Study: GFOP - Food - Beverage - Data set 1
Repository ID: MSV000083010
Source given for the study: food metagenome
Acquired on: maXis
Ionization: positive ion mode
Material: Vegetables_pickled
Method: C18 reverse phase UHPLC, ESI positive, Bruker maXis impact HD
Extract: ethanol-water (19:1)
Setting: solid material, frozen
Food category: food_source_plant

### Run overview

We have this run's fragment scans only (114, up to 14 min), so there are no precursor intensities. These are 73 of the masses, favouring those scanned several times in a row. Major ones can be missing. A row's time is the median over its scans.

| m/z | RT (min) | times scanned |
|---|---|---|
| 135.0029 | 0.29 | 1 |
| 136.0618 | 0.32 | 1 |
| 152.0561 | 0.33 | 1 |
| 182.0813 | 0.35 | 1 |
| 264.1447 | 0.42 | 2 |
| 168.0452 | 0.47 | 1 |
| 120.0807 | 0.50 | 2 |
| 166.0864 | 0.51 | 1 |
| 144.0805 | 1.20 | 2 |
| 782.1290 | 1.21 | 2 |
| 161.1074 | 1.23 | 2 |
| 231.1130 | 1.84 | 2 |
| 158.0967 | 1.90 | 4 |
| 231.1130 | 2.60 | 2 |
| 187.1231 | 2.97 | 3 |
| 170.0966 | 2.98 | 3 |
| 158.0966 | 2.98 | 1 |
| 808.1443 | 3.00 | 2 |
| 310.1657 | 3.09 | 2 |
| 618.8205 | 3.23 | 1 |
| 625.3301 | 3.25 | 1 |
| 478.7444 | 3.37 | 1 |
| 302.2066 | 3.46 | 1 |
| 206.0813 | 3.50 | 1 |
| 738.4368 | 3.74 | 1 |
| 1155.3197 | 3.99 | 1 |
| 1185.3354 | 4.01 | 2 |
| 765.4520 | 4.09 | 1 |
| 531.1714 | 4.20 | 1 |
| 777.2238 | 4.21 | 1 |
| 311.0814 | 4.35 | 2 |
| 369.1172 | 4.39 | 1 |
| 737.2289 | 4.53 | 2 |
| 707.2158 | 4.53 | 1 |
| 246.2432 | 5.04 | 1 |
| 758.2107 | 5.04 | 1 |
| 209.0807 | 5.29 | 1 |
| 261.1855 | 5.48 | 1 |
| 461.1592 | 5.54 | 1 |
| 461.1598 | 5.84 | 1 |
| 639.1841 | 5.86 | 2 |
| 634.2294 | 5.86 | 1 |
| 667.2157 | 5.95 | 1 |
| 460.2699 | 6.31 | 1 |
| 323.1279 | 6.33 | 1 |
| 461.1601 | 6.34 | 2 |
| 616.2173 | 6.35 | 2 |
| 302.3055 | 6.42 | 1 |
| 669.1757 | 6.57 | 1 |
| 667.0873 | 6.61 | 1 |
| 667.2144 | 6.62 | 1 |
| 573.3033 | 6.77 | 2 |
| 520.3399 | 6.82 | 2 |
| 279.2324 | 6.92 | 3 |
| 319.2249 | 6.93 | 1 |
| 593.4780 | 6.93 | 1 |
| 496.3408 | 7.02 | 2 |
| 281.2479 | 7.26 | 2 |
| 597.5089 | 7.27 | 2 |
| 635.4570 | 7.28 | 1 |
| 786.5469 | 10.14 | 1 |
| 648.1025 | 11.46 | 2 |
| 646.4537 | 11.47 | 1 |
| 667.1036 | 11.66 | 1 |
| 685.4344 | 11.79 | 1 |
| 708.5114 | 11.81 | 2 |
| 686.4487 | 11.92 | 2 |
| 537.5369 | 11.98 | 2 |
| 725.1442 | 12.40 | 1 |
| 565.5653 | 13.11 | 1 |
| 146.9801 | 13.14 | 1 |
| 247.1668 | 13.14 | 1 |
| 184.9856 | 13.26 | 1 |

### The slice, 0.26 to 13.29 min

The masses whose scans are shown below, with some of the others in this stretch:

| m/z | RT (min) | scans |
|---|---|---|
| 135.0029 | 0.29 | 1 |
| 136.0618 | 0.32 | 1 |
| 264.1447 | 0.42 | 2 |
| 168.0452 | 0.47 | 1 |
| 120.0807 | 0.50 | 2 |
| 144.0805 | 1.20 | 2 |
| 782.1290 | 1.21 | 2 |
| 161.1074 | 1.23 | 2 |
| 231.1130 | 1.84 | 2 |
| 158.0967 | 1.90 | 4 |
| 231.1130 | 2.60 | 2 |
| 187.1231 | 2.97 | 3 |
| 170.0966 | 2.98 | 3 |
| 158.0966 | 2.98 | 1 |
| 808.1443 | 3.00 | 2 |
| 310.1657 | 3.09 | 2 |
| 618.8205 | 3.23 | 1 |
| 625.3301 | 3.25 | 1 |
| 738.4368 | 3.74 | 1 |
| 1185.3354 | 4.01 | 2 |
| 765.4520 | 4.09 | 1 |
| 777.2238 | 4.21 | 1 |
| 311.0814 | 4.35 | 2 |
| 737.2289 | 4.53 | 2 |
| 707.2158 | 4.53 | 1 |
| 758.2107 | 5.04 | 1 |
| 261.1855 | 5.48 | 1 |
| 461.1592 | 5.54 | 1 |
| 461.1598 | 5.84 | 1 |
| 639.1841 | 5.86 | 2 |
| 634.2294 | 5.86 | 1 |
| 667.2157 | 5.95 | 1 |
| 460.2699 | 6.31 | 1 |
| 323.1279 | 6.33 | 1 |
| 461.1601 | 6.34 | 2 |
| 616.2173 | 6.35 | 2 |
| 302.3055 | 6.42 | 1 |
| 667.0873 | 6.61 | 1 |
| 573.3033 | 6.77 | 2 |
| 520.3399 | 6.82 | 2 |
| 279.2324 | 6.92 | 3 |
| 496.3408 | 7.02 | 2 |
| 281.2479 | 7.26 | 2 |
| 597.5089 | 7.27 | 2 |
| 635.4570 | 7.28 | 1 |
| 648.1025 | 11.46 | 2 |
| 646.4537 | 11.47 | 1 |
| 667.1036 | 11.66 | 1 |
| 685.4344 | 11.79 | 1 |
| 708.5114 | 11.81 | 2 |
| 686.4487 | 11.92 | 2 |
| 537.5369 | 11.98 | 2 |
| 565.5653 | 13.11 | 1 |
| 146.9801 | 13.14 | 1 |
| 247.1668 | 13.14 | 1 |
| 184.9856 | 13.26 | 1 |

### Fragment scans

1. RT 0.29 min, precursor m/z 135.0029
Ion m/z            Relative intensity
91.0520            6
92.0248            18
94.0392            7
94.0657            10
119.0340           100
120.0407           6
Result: No confident formula. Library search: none.

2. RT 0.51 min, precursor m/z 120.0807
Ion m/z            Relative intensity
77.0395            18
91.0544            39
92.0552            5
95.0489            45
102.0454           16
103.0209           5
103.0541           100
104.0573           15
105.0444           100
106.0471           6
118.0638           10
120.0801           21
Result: The ion is C8H10N+. A better scan would help confirm this.
Peak formulas, by exact mass: 120.0801 = precursor; 103.0541 = C8H7+ loss of NH3; 102.0454 = C8H6+•; 91.0544 = C7H7+ loss of CH3N; 77.0395 = C6H5+ loss of C2H5N

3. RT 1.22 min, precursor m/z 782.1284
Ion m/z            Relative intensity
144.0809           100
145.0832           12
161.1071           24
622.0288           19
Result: Low-mass fragments fit 161.1071 C10H13N2+, 144.0809 C10H10N+. No confident formula. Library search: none.

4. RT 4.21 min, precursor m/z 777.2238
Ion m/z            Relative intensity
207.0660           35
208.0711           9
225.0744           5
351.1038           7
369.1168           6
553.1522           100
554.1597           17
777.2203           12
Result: Ion C34H42NaO19+, likely [M+Na]+ of C34H42O19; structure open. Likely class: Cinnamic acids and derivatives.
Candidates for C34H42O19 [M+Na]+, with the chance of each: 1,2-Disinapoylgentiobiose, COc1cc(C=CC(=O)OC2OC(COC3OC(CO)C(O)C(O)C3O)C(O)C(O)C2OC(=O)C=Cc2cc(OC)c(O)c(OC)c2)cc(OC)c1O, p=21%; Sibiricose A4, COc1cc(C=CC(=O)OC2C(CO)OC(OC3(CO)OC(CO)C(O)C3OC(=O)C=Cc3cc(OC)c(O)c(OC)c3)C(O)C2O)cc(OC)c1O, p=7%; COc1cc(C=CC(=O)OCC2OC(OCC3OC(OC(=O)C=Cc4cc(OC)c(O)c(OC)c4)C(O)C(O)C3O)C(O)C(O)C2O)cc(OC)c1O, p=6%; COc1cc(C=CC(=O)OC2OC(COC3OC(CO)C(O)C(O)C3O)C(OC(=O)C=Cc3cc(OC)c(O)c(OC)c3)C(O)C2O)cc(OC)c1O, p=4%; 3',6-Disinapoylsucrose, COc1cc(C=CC(=O)OCC2OC(OC3(CO)OC(CO)C(O)C3OC(=O)C=Cc3cc(OC)c(O)c(OC)c3)C(O)C(O)C2O)cc(OC)c1O, p=4%; other, p=58%
Peak formulas, by exact mass: 777.2203 = precursor; 554.1597 = C23H31NaO14+•; 351.1038 = C15H20NaO8+; 207.0660 = C11H11O4+

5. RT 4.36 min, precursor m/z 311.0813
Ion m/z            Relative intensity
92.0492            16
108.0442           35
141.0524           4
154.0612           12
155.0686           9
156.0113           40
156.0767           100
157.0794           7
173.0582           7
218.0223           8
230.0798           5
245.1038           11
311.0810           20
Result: Likely Sulfadimethoxine, COc1cc(NS(=O)(=O)c2ccc(N)cc2)nc(OC)n1 (C12H14N4O4S, [M+H]+). Likely class: Benzene and substituted derivatives.
Candidates for C12H14N4O4S [M+H]+, with the chance of each: Sulfadimethoxine, COc1cc(NS(=O)(=O)c2ccc(N)cc2)nc(OC)n1, p=79%; sulphamoprine, COc1cc(OC)nc(NS(=O)(=O)c2ccc(N)cc2)n1, p=9%; Sulfadoxine, COc1ncnc(NS(=O)(=O)c2ccc(N)cc2)c1OC, p=5%; other, p=7%
Peak formulas, by exact mass: 311.0810 = precursor; 245.1038 = C12H13N4O2+ loss of H2O2S; 218.0223 = C6H8N3O4S+ (piece *S(=O)(=O)Nc1cc(OC)nc(OC)n1); 156.0767 = C6H10N3O2+ (piece *Nc1cc(OC)nc(OC)n1); 156.0113 = C6H6NO2S+ (piece *S(=O)(=O)c1ccc(N)cc1); 154.0612 = C6H8N3O2+ (piece *Nc1cc(OC)nc(OC)n1); 108.0442 = C6H6NO+; 92.0492 = C6H6N+ (piece *c1ccc(N)cc1)

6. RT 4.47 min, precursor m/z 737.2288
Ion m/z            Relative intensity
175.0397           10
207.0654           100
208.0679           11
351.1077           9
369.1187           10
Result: Ion C34H41O18+, likely [M+H-H2O]+ of C34H42O19; structure open. Likely class: Cinnamic acids and derivatives.
Candidates for C34H42O19 [M+H-H2O]+, with the chance of each: 1,2-Disinapoylgentiobiose, COc1cc(C=CC(=O)OC2OC(COC3OC(CO)C(O)C(O)C3O)C(O)C(O)C2OC(=O)C=Cc2cc(OC)c(O)c(OC)c2)cc(OC)c1O, p=6%; 3',6-Disinapoylsucrose, COc1cc(C=CC(=O)OCC2OC(OC3(CO)OC(CO)C(O)C3OC(=O)C=Cc3cc(OC)c(O)c(OC)c3)C(O)C(O)C2O)cc(OC)c1O, p=6%; COc1cc(C=CC(=O)OCC2OC(CO)(OC3OC(CO)C(O)C(OC(=O)C=Cc4cc(OC)c(O)c(OC)c4)C3O)C(O)C2O)cc(OC)c1O, p=3%; other, p=85%
Peak formulas, by exact mass: 369.1187 = C17H21O9+; 351.1077 = C17H19O8+; 207.0654 = C11H11O4+; 175.0397 = C10H7O3+

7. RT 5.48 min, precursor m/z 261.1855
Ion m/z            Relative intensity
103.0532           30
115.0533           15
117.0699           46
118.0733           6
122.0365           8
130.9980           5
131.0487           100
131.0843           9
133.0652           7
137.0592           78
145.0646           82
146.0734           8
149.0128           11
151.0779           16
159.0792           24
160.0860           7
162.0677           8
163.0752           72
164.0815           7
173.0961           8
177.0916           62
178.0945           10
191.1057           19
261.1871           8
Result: Tentatively Paradol, CCCCCCCC(=O)CCc1ccc(O)c(OC)c1 (C17H26O3, [M+H-H2O]+). Likely class: Phenols.
Candidates for C17H26O3 [M+H-H2O]+, with the chance of each: Paradol, CCCCCCCC(=O)CCc1ccc(O)c(OC)c1, p=67%; other, p=33%
Peak formulas, by exact mass: 261.1871 = precursor; 191.1057 = C12H15O2+ loss of C5H10; 177.0916 = C11H13O2+ loss of C6H12; 173.0961 = C12H13O+ loss of C5H12O; 163.0752 = C10H11O2+ loss of C7H14; 145.0646 = C10H9O+; 137.0592 = C8H9O2+; 133.0652 = C9H9O+; 131.0487 = C9H7O+; 117.0699 = C9H9+; 115.0533 = C9H7+; 103.0532 = C8H7+

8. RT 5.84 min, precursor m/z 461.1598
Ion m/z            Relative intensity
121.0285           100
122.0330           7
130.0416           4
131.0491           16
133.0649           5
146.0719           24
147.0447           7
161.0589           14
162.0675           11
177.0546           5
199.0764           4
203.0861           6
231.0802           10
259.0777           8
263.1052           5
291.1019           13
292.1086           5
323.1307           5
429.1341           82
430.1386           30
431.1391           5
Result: Ion C27H25O7+, likely [M+H]+ of C27H24O7; structure open.
Peak formulas, by exact mass: 429.1341 = C26H21O6+ loss of CH4O; 291.1019 = C19H15O3+; 263.1052 = C18H15O2+; 231.0802 = C17H11O+; 203.0861 = C16H11+; 177.0546 = C10H9O3+; 162.0675 = C10H10O2+•; 161.0589 = C10H9O2+; 147.0447 = C9H7O2+; 146.0719 = C10H10O+•; 133.0649 = C9H9O+; 131.0491 = C9H7O+; 121.0285 = C7H5O2+

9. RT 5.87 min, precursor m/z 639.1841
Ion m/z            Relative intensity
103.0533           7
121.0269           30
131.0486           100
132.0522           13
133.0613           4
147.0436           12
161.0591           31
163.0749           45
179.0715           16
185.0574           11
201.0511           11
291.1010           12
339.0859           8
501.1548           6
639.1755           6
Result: Ion C34H32NaO11+, likely [M+Na]+ of C34H32O11; structure open.
Candidates for C34H32O11 [M+Na]+, with the chance of each: COc1cc(C(O)C(COC(=O)c2ccc(O)cc2)Oc2ccc(C=CCOC(=O)c3ccc(O)cc3)cc2OC)ccc1O (in silico), p=16%; COc1ccc(C(O)C(COC(=O)c2ccc(O)cc2)Oc2ccc(C=CCOC(=O)c3ccc(O)cc3)cc2OC)cc1O (in silico), p=8%; other, p=76%
Peak formulas, by exact mass: 501.1548 = C29H25O8+; 339.0859 = C19H15O6+; 291.1010 = C19H15O3+; 201.0511 = C10H10NaO3+; 185.0574 = C10H10NaO2+; 163.0749 = C10H11O2+; 161.0591 = C10H9O2+; 147.0436 = C9H7O2+; 133.0613 = C7H10NaO+; 131.0486 = C9H7O+; 103.0533 = C8H7+

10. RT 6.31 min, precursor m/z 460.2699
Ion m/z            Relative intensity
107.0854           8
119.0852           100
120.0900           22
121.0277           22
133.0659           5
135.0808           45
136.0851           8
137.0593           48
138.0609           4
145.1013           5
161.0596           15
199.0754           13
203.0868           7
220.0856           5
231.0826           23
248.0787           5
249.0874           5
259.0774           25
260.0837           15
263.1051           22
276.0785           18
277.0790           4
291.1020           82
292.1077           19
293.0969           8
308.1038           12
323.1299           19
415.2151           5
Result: Low-mass fragments fit 145.1013 C11H13+, 135.0808 C9H11O+, 119.0852 C9H11+, 107.0854 C8H11+. No confident formula. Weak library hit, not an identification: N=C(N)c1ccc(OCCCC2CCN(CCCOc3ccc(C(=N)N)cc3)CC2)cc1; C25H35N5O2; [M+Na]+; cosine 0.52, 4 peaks.

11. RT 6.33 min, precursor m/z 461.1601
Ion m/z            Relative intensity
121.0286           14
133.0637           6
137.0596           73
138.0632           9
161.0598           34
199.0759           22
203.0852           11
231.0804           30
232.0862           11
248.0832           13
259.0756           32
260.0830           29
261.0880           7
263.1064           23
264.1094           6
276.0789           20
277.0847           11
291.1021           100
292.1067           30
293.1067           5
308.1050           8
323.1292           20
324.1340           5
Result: Ion C27H25O7+, likely [M+H]+ of C27H24O7; structure open.
Peak formulas, by exact mass: 323.1292 = C20H19O4+; 291.1021 = C19H15O3+; 277.0847 = C18H13O3+; 276.0789 = C18H12O3+•; 263.1064 = C18H15O2+; 260.0830 = C18H12O2+•; 259.0756 = C18H11O2+; 248.0832 = C17H12O2+•; 231.0804 = C17H11O+; 203.0852 = C16H11+; 199.0759 = C13H11O2+; 161.0598 = C10H9O2+; 137.0596 = C8H9O2+; 121.0286 = C7H5O2+

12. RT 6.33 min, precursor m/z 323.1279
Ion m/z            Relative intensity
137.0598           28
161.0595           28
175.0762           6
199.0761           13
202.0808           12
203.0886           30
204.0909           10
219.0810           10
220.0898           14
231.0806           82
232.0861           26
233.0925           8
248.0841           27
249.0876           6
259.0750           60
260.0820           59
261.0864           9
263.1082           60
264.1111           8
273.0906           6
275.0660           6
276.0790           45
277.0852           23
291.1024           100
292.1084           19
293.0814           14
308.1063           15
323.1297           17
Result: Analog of Terphenyllin (COc1cc(-c2ccc(O)cc2)c(OC)c(O)c1-c1ccc(O)cc1); mass difference -15.9949, -O. So [M+H]+ of C20H18O4. The link is tentative.
Peak formulas, by exact mass: 323.1297 = precursor; 293.0814 = C18H13O4+ loss of C2H6; 291.1024 = C19H15O3+ loss of CH4O; 277.0852 = C18H13O3+ loss of C2H6O; 276.0790 = C18H12O3+•; 273.0906 = C19H13O2+; 260.0820 = C18H12O2+•; 259.0750 = C18H11O2+; 248.0841 = C17H12O2+•; 231.0806 = C17H11O+ loss of C3H8O3; 219.0810 = C16H11O+; 161.0595 = C10H9O2+

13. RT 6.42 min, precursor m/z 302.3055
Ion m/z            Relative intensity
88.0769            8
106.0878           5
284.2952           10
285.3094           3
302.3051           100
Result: Ion C18H40NO2+, likely [M+H]+ of C18H39NO2; structure open.

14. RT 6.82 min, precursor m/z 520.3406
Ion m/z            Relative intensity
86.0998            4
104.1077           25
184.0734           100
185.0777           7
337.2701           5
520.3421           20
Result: Fragments are those of a lysophosphatidylcholine. Mass fits LPC 18:2, C26H50NO7P, as [M+H]+. The chain is known only by its carbons and double bonds.
Peak formulas, by exact mass: 520.3421 = precursor; 184.0734 = C5H15NO4P+; 104.1077 = C5H14NO+

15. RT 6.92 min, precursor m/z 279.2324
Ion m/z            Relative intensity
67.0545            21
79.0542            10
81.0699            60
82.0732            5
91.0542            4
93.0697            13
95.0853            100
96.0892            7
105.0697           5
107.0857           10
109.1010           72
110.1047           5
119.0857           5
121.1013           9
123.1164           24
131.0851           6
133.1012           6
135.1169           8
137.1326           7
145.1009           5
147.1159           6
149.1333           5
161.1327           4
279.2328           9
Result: FA 18:3, C18H30O2, [M+H]+ (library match). The chain is known only by its carbons and double bonds.
Peak formulas, by exact mass: 279.2328 = precursor; 161.1327 = C12H17+; 149.1333 = C11H17+; 147.1159 = C11H15+; 145.1009 = C11H13+; 137.1326 = C10H17+; 135.1169 = C10H15+; 133.1012 = C10H13+; 131.0851 = C10H11+; 123.1164 = C9H15+; 121.1013 = C9H13+; 119.0857 = C9H11+; 109.1010 = C8H13+; 107.0857 = C8H11+; 105.0697 = C8H9+; 95.0853 = C7H11+; 93.0697 = C7H9+; 91.0542 = C7H7+; 81.0699 = C6H9+; 79.0542 = C6H7+; 67.0545 = C5H7+

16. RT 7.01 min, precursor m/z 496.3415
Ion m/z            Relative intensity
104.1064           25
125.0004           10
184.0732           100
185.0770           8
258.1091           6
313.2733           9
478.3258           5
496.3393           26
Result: [M+H]+ of LPC 16:0, C24H50NO7P (rule-based lipid annotation).
Peak formulas, by exact mass: 496.3393 = precursor; 313.2733 = C19H37O3+; 258.1091 = C8H21NO6P+; 184.0732 = C5H15NO4P+; 125.0004 = C2H6O4P+; 104.1064 = C5H14NO+

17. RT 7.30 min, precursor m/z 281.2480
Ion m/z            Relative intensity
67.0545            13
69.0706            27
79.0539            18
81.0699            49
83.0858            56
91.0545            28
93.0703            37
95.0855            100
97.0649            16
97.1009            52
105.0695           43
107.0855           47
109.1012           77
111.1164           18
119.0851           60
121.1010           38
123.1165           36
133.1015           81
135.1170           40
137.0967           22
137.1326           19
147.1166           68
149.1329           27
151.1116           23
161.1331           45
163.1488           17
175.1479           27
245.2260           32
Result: The ion is C18H33O2+. Likely class: Fatty Acyls.
Peak formulas, by exact mass: 245.2260 = C18H29+ loss of 2 H2O; 163.1488 = C12H19+; 151.1116 = C10H15O+; 149.1329 = C11H17+; 147.1166 = C11H15+; 137.1326 = C10H17+; 137.0967 = C9H13O+; 135.1170 = C10H15+; 133.1015 = C10H13+; 123.1165 = C9H15+; 121.1010 = C9H13+; 119.0851 = C9H11+; 111.1164 = C8H15+; 109.1012 = C8H13+; 107.0855 = C8H11+; 105.0695 = C8H9+; 97.1009 = C7H13+; 97.0649 = C6H9O+; 95.0855 = C7H11+; 93.0703 = C7H9+; 91.0545 = C7H7+; 83.0858 = C6H11+; 81.0699 = C6H9+; 79.0539 = C6H7+; 69.0706 = C5H9+; 67.0545 = C5H7+

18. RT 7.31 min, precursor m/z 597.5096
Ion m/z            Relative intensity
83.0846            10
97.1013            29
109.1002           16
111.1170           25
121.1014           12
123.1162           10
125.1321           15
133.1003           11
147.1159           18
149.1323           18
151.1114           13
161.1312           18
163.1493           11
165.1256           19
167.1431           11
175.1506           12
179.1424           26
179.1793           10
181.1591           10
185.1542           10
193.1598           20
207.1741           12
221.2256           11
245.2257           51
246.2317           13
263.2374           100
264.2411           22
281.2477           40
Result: The ion is C36H69O6+. Likely class: Fatty Acyls.
Peak formulas, by exact mass: 281.2477 = C18H33O2+; 263.2374 = C18H31O+; 245.2257 = C18H29+; 221.2256 = C16H29+; 207.1741 = C14H23O+; 185.1542 = C11H21O2+; 181.1591 = C12H21O+; 179.1793 = C13H23+; 179.1424 = C12H19O+; 167.1431 = C11H19O+; 151.1114 = C10H15O+; 149.1323 = C11H17+; 147.1159 = C11H15+; 133.1003 = C10H13+; 125.1321 = C9H17+; 123.1162 = C9H15+; 121.1014 = C9H13+; 111.1170 = C8H15+; 109.1002 = C8H13+; 97.1013 = C7H13+; 83.0846 = C6H11+

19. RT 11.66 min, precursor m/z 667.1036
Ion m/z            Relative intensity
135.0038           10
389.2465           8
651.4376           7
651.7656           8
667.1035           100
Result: Reads as inorganic or metal-containing ion. A better scan would help confirm this.

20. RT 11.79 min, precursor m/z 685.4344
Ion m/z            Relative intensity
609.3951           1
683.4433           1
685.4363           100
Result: The ion is C42H63NaO4P+. Another ion of the same compound would help confirm this.

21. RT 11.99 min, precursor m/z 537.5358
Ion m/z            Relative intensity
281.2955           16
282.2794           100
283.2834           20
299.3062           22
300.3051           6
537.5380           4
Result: [M+H]+ of C34H68N2O2; a weak lead is N-[2-(hexadecanoylamino)ethyl]hexadecanamide, CCCCCCCCCCCCCCCC(=O)NCCNC(=O)CCCCCCCCCCCCCCC or something close to it.
Peak formulas, by exact mass: 537.5380 = precursor; 299.3062 = C18H39N2O+; 282.2794 = C18H36NO+; 281.2955 = C18H37N2+

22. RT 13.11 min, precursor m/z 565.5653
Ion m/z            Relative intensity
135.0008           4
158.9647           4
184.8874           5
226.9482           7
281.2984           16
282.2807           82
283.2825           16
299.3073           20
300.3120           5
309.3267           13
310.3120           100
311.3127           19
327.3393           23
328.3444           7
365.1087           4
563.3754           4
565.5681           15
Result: Tentative composition C36H73N2O2+. A better scan would help confirm this.

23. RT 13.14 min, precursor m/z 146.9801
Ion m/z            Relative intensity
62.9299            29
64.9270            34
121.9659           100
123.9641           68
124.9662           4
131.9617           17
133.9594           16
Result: Reads as inorganic or metal-containing ion.

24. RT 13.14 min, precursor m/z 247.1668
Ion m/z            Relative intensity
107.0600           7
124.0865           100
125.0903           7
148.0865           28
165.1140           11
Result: Tentative composition C12H19N6+.
Peak formulas, by exact mass: 165.1140 = C8H13N4+ loss of C4H6N2; 148.0865 = C8H10N3+ loss of C4H9N3; 124.0865 = C6H10N3+; 107.0600 = C6H7N2+

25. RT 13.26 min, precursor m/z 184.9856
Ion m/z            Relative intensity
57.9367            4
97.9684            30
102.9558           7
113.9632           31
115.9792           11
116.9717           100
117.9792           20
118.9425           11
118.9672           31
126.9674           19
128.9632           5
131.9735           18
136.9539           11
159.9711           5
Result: Reads as inorganic or metal-containing ion.

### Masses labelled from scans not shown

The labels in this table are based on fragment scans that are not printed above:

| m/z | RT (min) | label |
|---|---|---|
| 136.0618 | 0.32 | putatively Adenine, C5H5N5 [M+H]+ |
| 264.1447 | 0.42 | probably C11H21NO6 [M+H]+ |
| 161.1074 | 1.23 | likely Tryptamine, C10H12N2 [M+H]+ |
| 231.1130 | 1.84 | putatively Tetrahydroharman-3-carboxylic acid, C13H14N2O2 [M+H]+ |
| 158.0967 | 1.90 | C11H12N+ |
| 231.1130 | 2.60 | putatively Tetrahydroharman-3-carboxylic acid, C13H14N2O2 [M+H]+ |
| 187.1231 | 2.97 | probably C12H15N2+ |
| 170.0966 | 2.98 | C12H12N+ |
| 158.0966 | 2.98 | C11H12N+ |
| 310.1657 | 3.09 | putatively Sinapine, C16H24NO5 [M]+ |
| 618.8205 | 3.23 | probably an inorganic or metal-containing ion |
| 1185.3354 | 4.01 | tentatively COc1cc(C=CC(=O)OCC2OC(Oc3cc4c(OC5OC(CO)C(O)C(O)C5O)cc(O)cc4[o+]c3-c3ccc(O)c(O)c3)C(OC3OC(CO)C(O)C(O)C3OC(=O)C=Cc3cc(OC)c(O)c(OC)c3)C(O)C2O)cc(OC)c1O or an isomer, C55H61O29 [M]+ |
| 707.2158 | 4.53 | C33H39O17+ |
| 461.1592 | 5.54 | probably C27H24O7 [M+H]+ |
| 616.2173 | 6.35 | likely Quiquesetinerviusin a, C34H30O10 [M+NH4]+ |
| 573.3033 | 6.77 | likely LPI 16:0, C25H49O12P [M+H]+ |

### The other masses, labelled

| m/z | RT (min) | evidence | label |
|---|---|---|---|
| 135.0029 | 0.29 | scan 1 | not assigned |
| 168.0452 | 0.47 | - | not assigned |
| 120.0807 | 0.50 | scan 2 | probably C8H10N+ |
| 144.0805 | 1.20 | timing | probably [M+H-NH3]+ of the molecule that gives 161.1074 (likely Tryptamine) |
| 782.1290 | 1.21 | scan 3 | not assigned |
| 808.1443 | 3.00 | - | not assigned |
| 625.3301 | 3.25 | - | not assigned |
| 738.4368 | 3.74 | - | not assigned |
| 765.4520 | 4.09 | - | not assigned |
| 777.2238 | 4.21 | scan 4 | probably C34H42O19 [M+Na]+ |
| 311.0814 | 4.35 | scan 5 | likely Sulfadimethoxine, C12H14N4O4S [M+H]+, often an added standard |
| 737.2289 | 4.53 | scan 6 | probably C34H42O19 [M+H-H2O]+ |
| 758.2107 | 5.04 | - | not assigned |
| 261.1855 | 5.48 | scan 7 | tentatively Paradol, C17H26O3 [M+H-H2O]+ |
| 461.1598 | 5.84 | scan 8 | probably C27H24O7 [M+H]+ |
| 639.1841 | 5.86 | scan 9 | probably C34H32O11 [M+Na]+ |
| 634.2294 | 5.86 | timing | probably [M+NH4]+ of the molecule that gives 639.1841 (C34H32O11) |
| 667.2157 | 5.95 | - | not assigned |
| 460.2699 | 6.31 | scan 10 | not assigned |
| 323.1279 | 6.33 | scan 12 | probably C20H18O4 [M+H]+ |
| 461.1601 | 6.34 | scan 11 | probably C27H24O7 [M+H]+ |
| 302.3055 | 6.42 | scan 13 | probably C18H39NO2 [M+H]+ |
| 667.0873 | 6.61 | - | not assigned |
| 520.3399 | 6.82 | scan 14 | LPC 18:2, C26H50NO7P [M+H]+ |
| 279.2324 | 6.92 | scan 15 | putatively FA 18:3, C18H30O2 [M+H]+ |
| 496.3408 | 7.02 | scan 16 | LPC 16:0, C24H50NO7P [M+H]+ |
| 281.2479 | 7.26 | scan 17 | C18H33O2+ |
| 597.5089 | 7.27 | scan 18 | C36H69O6+ |
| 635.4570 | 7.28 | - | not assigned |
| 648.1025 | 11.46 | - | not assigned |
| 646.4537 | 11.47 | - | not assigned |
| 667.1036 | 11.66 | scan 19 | probably an inorganic or metal-containing ion |
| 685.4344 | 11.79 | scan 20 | probably C42H63NaO4P+ |
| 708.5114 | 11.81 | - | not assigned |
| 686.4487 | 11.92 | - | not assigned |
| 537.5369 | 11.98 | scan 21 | tentatively N-[2-(hexadecanoylamino)ethyl]hexadecanamide or an isomer, C34H68N2O2 [M+H]+, usually a lab contaminant |
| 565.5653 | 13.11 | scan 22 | tentatively C36H73N2O2+ |
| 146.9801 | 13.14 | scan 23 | probably an inorganic or metal-containing ion |
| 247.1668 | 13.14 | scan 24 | tentatively C12H19N6+ |
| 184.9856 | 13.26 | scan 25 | probably an inorganic or metal-containing ion |

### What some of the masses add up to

- At 1.23 min, 2 masses probably come from one molecule, likely Tryptamine (C10H12N2): 161.1074 [M+H]+ and 144.0805 [M+H-NH3]+.
- At 5.86 min, 2 masses probably come from one molecule, C34H32O11: 639.1841 [M+Na]+ and 634.2294 [M+NH4]+.